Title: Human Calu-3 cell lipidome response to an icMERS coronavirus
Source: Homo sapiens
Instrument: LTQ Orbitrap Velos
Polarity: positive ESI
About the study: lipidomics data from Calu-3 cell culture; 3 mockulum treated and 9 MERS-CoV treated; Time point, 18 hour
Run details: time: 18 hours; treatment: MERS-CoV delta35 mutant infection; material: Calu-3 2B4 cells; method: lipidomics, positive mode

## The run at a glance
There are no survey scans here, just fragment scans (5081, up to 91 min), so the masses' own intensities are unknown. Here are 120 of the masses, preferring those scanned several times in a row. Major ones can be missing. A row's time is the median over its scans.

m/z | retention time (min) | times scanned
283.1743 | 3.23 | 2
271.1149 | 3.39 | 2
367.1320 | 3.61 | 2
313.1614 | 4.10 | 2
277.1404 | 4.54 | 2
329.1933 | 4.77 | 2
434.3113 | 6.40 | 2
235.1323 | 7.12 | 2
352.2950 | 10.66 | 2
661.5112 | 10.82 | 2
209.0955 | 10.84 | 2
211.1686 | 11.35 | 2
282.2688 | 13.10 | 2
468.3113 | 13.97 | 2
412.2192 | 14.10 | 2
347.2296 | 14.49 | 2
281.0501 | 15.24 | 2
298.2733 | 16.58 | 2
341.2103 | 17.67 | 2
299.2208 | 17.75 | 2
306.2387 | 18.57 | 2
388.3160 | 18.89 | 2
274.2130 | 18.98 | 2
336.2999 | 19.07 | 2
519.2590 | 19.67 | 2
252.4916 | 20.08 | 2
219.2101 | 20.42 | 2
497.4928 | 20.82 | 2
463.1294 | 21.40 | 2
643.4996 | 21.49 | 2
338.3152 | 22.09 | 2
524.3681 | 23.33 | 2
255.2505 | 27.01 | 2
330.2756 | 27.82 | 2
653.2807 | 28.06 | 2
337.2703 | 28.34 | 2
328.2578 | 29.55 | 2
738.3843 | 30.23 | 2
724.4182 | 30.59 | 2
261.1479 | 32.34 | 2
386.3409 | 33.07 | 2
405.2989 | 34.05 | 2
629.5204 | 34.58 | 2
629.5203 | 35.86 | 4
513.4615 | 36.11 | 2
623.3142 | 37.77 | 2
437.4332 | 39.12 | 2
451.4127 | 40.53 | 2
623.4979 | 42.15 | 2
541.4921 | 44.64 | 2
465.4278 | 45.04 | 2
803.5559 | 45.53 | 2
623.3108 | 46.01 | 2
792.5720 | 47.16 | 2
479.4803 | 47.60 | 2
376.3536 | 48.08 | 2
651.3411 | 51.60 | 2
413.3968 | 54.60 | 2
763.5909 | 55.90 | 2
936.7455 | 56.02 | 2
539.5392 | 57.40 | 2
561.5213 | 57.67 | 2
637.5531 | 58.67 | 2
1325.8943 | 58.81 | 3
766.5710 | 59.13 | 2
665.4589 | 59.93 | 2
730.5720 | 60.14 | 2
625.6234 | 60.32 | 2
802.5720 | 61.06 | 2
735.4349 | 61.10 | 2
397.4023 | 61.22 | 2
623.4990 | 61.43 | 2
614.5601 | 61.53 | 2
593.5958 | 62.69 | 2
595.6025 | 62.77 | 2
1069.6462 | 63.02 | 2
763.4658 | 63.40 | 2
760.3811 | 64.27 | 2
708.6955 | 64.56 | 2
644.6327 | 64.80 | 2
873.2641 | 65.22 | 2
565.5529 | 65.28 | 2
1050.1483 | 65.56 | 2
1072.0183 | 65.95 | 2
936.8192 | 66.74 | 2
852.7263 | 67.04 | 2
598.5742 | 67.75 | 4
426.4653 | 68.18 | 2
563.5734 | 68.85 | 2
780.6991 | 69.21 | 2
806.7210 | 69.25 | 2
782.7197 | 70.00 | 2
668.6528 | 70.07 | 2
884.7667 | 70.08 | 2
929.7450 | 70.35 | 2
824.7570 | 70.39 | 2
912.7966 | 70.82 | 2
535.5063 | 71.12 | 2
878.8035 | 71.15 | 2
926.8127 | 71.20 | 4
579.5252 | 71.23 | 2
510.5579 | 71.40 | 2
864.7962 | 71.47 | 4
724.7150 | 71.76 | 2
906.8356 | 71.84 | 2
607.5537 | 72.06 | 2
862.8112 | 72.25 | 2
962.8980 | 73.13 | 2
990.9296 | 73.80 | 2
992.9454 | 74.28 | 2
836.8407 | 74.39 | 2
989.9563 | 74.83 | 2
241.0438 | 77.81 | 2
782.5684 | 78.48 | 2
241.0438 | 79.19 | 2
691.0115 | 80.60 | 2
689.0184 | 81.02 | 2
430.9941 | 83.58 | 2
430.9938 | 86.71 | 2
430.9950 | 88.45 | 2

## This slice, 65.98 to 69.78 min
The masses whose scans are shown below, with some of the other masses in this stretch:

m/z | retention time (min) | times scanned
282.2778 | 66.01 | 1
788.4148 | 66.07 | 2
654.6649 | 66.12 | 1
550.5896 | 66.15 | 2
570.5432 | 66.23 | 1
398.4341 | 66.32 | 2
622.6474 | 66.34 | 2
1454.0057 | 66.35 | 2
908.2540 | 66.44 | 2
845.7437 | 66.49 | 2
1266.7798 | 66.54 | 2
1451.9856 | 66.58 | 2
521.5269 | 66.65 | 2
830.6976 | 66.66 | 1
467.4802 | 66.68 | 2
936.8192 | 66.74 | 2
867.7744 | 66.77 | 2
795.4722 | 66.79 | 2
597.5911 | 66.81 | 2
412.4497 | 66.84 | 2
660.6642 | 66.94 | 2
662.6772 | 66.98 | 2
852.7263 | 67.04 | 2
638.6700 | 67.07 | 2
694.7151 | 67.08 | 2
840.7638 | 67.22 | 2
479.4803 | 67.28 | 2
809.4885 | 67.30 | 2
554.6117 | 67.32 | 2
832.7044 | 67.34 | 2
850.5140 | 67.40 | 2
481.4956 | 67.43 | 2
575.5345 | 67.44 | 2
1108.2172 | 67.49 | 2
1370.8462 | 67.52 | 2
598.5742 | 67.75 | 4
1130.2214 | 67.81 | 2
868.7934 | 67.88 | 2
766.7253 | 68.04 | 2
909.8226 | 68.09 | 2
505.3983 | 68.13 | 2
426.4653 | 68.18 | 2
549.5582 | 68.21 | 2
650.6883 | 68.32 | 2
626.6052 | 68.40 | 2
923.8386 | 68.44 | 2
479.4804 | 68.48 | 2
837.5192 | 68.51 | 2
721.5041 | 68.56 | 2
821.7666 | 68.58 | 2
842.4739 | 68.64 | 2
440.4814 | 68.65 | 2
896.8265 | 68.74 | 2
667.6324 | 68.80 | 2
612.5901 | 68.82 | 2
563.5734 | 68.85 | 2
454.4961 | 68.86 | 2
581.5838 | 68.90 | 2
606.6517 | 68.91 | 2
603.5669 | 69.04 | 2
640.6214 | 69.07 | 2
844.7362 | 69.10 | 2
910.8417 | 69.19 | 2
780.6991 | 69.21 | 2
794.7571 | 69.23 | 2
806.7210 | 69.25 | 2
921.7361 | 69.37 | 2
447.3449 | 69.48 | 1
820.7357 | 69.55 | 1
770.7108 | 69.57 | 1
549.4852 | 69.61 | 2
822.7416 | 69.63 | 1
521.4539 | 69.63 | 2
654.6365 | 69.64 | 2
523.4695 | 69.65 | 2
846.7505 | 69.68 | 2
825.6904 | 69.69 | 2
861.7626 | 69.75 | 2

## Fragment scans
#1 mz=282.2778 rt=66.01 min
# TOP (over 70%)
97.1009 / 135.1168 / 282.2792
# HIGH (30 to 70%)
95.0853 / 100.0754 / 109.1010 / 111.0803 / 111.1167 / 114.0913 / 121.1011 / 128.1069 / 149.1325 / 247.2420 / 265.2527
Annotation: Neutral losses: NH3 to 265.2527, H2O + NH3 to 247.2420. Assigned product ions: 135.1168 C10H15+, 121.1011 C9H13+, 97.1009 C7H13+. Likely formula C18H35NO ([M+H]+, ion C18H36NO+). Confidence 0.80.

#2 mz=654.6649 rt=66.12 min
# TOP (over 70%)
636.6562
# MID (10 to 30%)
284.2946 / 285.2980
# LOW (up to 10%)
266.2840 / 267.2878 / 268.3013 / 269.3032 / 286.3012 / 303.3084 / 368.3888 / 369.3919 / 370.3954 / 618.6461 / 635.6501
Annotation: Neutral losses: H2O to 636.6562. Ion formula probably C42H86NO3+. What was isolated is the M+2 isotope of that ion.

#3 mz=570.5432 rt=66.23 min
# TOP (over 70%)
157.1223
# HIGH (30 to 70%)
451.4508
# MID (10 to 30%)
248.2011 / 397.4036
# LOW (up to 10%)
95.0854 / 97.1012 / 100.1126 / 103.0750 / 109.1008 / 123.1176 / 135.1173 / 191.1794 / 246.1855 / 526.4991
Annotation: Likely formula C35H68O4 ([M+NH4]+, ion C35H72NO4+). Confidence 0.71.

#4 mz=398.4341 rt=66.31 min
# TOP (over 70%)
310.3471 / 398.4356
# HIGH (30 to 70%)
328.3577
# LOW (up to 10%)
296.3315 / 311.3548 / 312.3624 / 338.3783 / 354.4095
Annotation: Ion formula C26H56NO+; adduct and structure open. Confidence 0.99.

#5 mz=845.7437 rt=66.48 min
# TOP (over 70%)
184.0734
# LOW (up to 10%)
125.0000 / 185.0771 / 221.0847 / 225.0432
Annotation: Fragments are those of a sphingomyelin. Mass fits SM 44:0;O2, C49H101N2O6P, as [M+H]+.

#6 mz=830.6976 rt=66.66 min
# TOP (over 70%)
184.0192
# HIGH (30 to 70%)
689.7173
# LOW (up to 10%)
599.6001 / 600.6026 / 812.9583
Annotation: Ion formula probably C48H97NO7P+. A better scan would help confirm this. Much of the strong signal is not assigned to this ion.

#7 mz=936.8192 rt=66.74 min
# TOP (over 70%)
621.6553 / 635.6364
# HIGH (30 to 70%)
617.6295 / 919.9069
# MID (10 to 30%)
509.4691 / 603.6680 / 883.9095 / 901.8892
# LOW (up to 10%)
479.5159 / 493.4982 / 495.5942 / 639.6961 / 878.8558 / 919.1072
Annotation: Ion formula C57H110NO8+; adduct and structure open. A better scan would help confirm this. Confidence 0.95.

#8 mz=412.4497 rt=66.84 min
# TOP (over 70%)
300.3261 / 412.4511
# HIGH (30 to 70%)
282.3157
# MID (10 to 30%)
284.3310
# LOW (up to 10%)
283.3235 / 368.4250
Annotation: Likely formula C27H58NO ([M]+, ion C27H58NO+). Confidence 0.92.

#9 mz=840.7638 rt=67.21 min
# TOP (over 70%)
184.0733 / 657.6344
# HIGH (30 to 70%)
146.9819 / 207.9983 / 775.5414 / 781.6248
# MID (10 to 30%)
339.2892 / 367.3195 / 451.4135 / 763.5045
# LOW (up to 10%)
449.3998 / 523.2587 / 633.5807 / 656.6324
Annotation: Not annotated.

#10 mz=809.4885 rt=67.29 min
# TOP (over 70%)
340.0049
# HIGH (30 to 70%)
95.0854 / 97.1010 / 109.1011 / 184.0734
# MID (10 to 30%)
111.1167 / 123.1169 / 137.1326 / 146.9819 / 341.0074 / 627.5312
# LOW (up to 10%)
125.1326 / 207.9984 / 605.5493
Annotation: By mass alone: 123.1169 C9H15+, 111.1167 C8H15+, 109.1011 C8H13+, 97.1010 C7H13+, 95.0854 C7H11+.

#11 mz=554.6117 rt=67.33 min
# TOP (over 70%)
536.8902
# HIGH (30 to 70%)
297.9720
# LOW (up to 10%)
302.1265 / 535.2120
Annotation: Likely inorganic or metal-containing ion. Confidence 0.65.

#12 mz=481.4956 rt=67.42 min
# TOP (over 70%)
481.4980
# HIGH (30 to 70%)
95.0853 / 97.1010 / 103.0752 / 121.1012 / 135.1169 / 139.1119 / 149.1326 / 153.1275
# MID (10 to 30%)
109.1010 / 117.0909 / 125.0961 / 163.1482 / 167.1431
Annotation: Tentatively Methyl hentriacontanoate, CCCCCCCCCCCCCCCCCCCCCCCCCCCCCCC(=O)OC or a related isomer (C32H64O2, [M+H]+). Confidence 0.51.
Ranked candidates for C32H64O2 [M+H]+: Methyl hentriacontanoate, CCCCCCCCCCCCCCCCCCCCCCCCCCCCCCC(=O)OC (21%); ethyl triacontanoate, CCCCCCCCCCCCCCCCCCCCCCCCCCCCCC(=O)OCC (5%); hexyl hexacosanoate, CCCCCCCCCCCCCCCCCCCCCCCCCC(=O)OCCCCCC (4%); other (70%)

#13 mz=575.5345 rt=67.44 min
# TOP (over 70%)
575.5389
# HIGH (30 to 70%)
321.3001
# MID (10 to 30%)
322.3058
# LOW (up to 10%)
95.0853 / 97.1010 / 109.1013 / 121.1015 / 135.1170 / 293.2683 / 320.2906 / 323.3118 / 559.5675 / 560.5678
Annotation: Ion formula probably C36H72NaO3+. This ion alone may not settle the call.

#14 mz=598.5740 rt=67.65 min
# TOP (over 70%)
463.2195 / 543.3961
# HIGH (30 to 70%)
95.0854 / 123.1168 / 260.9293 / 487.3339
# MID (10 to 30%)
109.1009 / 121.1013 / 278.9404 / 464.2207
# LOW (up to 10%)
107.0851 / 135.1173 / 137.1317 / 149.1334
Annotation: Ion formula probably C37H76NO4+. A better scan would help confirm this. Much of the strong signal is not assigned to this ion.

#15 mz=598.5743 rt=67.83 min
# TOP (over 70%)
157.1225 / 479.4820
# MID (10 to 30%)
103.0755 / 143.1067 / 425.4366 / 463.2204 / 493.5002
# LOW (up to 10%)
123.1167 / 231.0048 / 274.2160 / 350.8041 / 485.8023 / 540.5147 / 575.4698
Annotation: Ion formula probably C37H76NO4+. Confidence 0.71.

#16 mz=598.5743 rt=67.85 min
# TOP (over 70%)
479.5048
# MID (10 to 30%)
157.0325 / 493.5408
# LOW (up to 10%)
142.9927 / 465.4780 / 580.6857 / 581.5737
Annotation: Ion formula probably C37H76NO4+. A better scan would help confirm this. Confidence 0.70.

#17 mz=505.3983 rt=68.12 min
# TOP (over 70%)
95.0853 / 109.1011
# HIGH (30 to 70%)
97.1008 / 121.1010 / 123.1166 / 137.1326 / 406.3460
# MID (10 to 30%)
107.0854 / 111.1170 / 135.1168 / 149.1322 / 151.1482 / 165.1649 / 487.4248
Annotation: By mass alone: 137.1326 C10H17+, 123.1166 C9H15+, 109.1011 C8H13+, 97.1008 C7H13+, 95.0853 C7H11+. Formula candidates: C30H53N2O4+ 0.67. The first would be C30H52N2O4 as [M+H]+.

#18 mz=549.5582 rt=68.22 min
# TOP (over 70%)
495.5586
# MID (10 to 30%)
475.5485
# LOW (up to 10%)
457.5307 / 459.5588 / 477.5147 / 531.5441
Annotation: Ion formula probably C37H73O2+. A better scan would help confirm this. Much of the strong signal is not assigned to this ion.

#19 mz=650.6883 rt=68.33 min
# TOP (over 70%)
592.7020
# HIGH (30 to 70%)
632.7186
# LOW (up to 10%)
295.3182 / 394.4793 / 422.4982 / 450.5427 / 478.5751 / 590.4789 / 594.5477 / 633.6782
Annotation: Likely inorganic or metal-containing ion. Confidence 0.65.

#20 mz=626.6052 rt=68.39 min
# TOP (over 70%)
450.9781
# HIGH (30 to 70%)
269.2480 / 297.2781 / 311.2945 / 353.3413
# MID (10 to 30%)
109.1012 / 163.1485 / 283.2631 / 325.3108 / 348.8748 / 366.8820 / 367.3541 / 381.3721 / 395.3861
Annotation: Ion formula probably C39H80NO4+. Confidence 0.57.

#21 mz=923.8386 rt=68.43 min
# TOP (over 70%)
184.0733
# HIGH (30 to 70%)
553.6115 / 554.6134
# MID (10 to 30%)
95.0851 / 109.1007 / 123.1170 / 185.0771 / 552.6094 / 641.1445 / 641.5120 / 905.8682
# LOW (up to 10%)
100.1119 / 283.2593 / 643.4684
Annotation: By mass alone: 123.1170 C9H15+, 109.1007 C8H13+, 100.1119 C6H14N+, 95.0851 C7H11+.

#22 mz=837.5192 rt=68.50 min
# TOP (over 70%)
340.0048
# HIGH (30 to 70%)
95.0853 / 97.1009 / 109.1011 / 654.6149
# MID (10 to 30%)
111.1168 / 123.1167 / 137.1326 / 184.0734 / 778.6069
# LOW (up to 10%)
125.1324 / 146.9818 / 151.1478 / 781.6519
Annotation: By mass alone: 123.1167 C9H15+, 111.1168 C8H15+, 109.1011 C8H13+, 97.1009 C7H13+, 95.0853 C7H11+.

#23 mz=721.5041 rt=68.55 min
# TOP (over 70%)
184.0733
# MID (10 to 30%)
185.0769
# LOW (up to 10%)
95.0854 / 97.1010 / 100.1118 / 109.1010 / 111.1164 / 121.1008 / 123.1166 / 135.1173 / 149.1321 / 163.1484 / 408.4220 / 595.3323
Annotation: By mass alone: 123.1166 C9H15+, 109.1010 C8H13+, 95.0854 C7H11+.

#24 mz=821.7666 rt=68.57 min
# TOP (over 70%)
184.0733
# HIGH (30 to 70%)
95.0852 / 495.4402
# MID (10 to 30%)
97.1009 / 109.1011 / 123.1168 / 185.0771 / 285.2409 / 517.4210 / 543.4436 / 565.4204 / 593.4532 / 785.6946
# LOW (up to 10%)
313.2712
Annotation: By mass alone: 123.1168 C9H15+, 109.1011 C8H13+, 97.1009 C7H13+, 95.0852 C7H11+.

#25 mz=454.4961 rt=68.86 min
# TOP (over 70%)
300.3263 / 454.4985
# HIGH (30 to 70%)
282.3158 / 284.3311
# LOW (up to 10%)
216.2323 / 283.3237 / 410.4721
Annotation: Likely formula C30H64NO ([M]+, ion C30H64NO+). Confidence 0.78.

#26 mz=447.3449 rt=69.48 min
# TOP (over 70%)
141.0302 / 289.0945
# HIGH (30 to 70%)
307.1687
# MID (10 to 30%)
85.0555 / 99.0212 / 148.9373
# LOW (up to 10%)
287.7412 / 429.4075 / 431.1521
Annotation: Ion formula probably C28H47O4+. A better scan would help confirm this. Much of the strong signal is not assigned to this ion.

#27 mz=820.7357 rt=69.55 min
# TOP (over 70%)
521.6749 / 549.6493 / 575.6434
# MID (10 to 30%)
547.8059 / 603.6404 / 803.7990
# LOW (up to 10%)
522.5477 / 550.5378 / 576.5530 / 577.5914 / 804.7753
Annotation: Ion formula probably C51H98NO6+.

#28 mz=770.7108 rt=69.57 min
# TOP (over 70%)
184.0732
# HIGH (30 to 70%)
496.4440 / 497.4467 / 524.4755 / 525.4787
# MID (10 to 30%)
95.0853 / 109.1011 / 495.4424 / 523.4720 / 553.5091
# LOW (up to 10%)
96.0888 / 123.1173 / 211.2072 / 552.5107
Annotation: By mass alone: 123.1173 C9H15+, 109.1011 C8H13+, 95.0853 C7H11+.

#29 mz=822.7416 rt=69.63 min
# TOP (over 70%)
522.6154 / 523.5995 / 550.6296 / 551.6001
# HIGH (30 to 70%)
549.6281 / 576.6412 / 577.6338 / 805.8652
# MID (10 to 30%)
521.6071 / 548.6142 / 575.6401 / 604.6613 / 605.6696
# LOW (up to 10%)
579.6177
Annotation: Ion formula probably C51H98NO6+. What was isolated is the M+2 isotope of that ion.

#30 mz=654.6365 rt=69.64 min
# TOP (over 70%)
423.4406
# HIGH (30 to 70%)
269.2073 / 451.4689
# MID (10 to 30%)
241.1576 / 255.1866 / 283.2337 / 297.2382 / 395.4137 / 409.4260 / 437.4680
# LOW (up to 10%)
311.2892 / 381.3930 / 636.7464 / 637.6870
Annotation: Ion formula C41H84NO4+; adduct and structure open. A better scan would help confirm this.

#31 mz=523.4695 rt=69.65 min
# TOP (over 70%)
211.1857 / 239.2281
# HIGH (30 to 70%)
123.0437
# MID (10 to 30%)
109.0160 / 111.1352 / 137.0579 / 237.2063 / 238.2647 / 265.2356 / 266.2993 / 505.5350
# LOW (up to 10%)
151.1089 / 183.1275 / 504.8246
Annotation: Ion formula C33H63O4+; adduct and structure open. A better scan would help confirm this.

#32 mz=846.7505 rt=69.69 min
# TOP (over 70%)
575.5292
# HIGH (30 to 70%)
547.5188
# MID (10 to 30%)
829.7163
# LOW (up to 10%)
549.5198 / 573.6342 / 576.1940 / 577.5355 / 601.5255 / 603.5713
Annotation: Ion formula probably C53H100NO6+. A better scan would help confirm this. Confidence 0.69.

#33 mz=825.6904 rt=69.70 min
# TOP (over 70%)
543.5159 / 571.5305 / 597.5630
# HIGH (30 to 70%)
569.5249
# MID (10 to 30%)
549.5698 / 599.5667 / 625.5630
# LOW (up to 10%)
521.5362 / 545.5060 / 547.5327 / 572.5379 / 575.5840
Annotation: Likely formula C51H94O6 ([M+Na]+, ion C51H94NaO6+). Confidence 0.92. Class: Glycerolipids. A better scan would help confirm this.

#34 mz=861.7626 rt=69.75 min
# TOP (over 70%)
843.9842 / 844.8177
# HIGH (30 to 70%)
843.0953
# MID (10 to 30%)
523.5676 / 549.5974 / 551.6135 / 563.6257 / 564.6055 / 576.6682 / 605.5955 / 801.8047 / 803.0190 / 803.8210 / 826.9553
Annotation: Ion formula probably C53H101N2O6+. This ion alone may not settle the call.

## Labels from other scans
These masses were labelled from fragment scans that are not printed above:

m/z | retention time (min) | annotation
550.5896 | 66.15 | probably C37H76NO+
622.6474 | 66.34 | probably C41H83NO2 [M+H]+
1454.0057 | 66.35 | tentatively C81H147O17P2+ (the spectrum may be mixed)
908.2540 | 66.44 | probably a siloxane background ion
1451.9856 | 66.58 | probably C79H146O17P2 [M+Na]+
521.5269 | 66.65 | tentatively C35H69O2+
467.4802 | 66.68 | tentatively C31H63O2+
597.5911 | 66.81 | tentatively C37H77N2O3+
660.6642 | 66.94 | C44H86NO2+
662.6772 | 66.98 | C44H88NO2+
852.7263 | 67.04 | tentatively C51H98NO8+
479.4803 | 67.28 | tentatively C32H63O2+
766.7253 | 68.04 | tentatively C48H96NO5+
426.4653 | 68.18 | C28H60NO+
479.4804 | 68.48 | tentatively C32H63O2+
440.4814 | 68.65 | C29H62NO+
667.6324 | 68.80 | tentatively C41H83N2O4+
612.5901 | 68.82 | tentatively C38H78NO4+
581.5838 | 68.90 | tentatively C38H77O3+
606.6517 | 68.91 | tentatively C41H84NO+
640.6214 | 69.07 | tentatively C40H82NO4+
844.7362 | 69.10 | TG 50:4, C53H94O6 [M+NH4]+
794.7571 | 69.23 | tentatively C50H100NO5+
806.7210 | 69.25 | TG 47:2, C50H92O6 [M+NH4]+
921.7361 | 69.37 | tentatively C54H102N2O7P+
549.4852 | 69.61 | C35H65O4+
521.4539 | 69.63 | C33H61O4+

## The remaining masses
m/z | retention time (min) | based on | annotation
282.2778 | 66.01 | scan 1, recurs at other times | probably C18H35NO [M+H]+ (perhaps background, or a peak's tail)
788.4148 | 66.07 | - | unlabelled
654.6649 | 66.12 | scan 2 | perhaps an isotope peak of C42H86NO3+
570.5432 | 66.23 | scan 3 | probably C35H68O4 [M+NH4]+
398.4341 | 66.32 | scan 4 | C26H56NO+
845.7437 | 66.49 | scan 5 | SM 44:0;O2, C49H101N2O6P [M+H]+
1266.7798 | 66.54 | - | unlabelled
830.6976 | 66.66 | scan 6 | tentatively C48H97NO7P+ (the spectrum may be mixed)
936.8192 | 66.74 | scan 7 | probably C57H110NO8+
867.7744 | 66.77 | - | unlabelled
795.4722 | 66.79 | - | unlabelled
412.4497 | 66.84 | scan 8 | probably C27H58NO [M]+
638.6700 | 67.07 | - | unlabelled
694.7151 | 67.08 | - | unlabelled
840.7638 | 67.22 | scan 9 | unlabelled
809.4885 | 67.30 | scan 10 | unlabelled
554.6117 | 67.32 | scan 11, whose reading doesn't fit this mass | unlabelled
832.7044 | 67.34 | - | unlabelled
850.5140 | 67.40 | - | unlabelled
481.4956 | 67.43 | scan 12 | tentatively Methyl hentriacontanoate or an isomer, C32H64O2 [M+H]+
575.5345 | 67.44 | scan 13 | tentatively C36H72NaO3+
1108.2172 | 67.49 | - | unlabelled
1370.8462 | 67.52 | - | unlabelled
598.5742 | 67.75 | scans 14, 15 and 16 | tentatively C37H76NO4+ (the spectrum may be mixed)
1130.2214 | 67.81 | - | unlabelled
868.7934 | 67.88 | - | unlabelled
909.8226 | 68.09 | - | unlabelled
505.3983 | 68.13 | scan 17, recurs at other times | unlabelled (perhaps background, or a peak's tail)
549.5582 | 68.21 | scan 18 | tentatively C37H73O2+ (the spectrum may be mixed)
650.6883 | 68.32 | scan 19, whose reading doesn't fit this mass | unlabelled
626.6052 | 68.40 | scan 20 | tentatively C39H80NO4+
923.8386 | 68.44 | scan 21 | unlabelled
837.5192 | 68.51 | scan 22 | unlabelled
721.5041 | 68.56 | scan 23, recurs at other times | unlabelled (perhaps background, or a peak's tail)
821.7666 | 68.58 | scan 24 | unlabelled
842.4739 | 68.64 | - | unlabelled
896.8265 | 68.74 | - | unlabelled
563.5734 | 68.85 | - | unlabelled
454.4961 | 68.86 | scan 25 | probably C30H64NO [M]+
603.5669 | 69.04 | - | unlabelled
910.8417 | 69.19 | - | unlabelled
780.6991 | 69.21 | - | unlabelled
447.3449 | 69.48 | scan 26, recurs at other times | tentatively C28H47O4+ (the spectrum may be mixed) (perhaps background, or a peak's tail)
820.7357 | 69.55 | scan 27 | tentatively C51H98NO6+
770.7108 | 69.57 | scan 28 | unlabelled
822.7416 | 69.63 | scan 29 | perhaps an isotope peak of C51H98NO6+
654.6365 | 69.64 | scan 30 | probably C41H84NO4+
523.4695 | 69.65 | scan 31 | probably C33H63O4+
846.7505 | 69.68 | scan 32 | tentatively C53H100NO6+
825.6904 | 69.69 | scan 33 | probably C51H94O6 [M+Na]+
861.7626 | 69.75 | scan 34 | tentatively C53H101N2O6+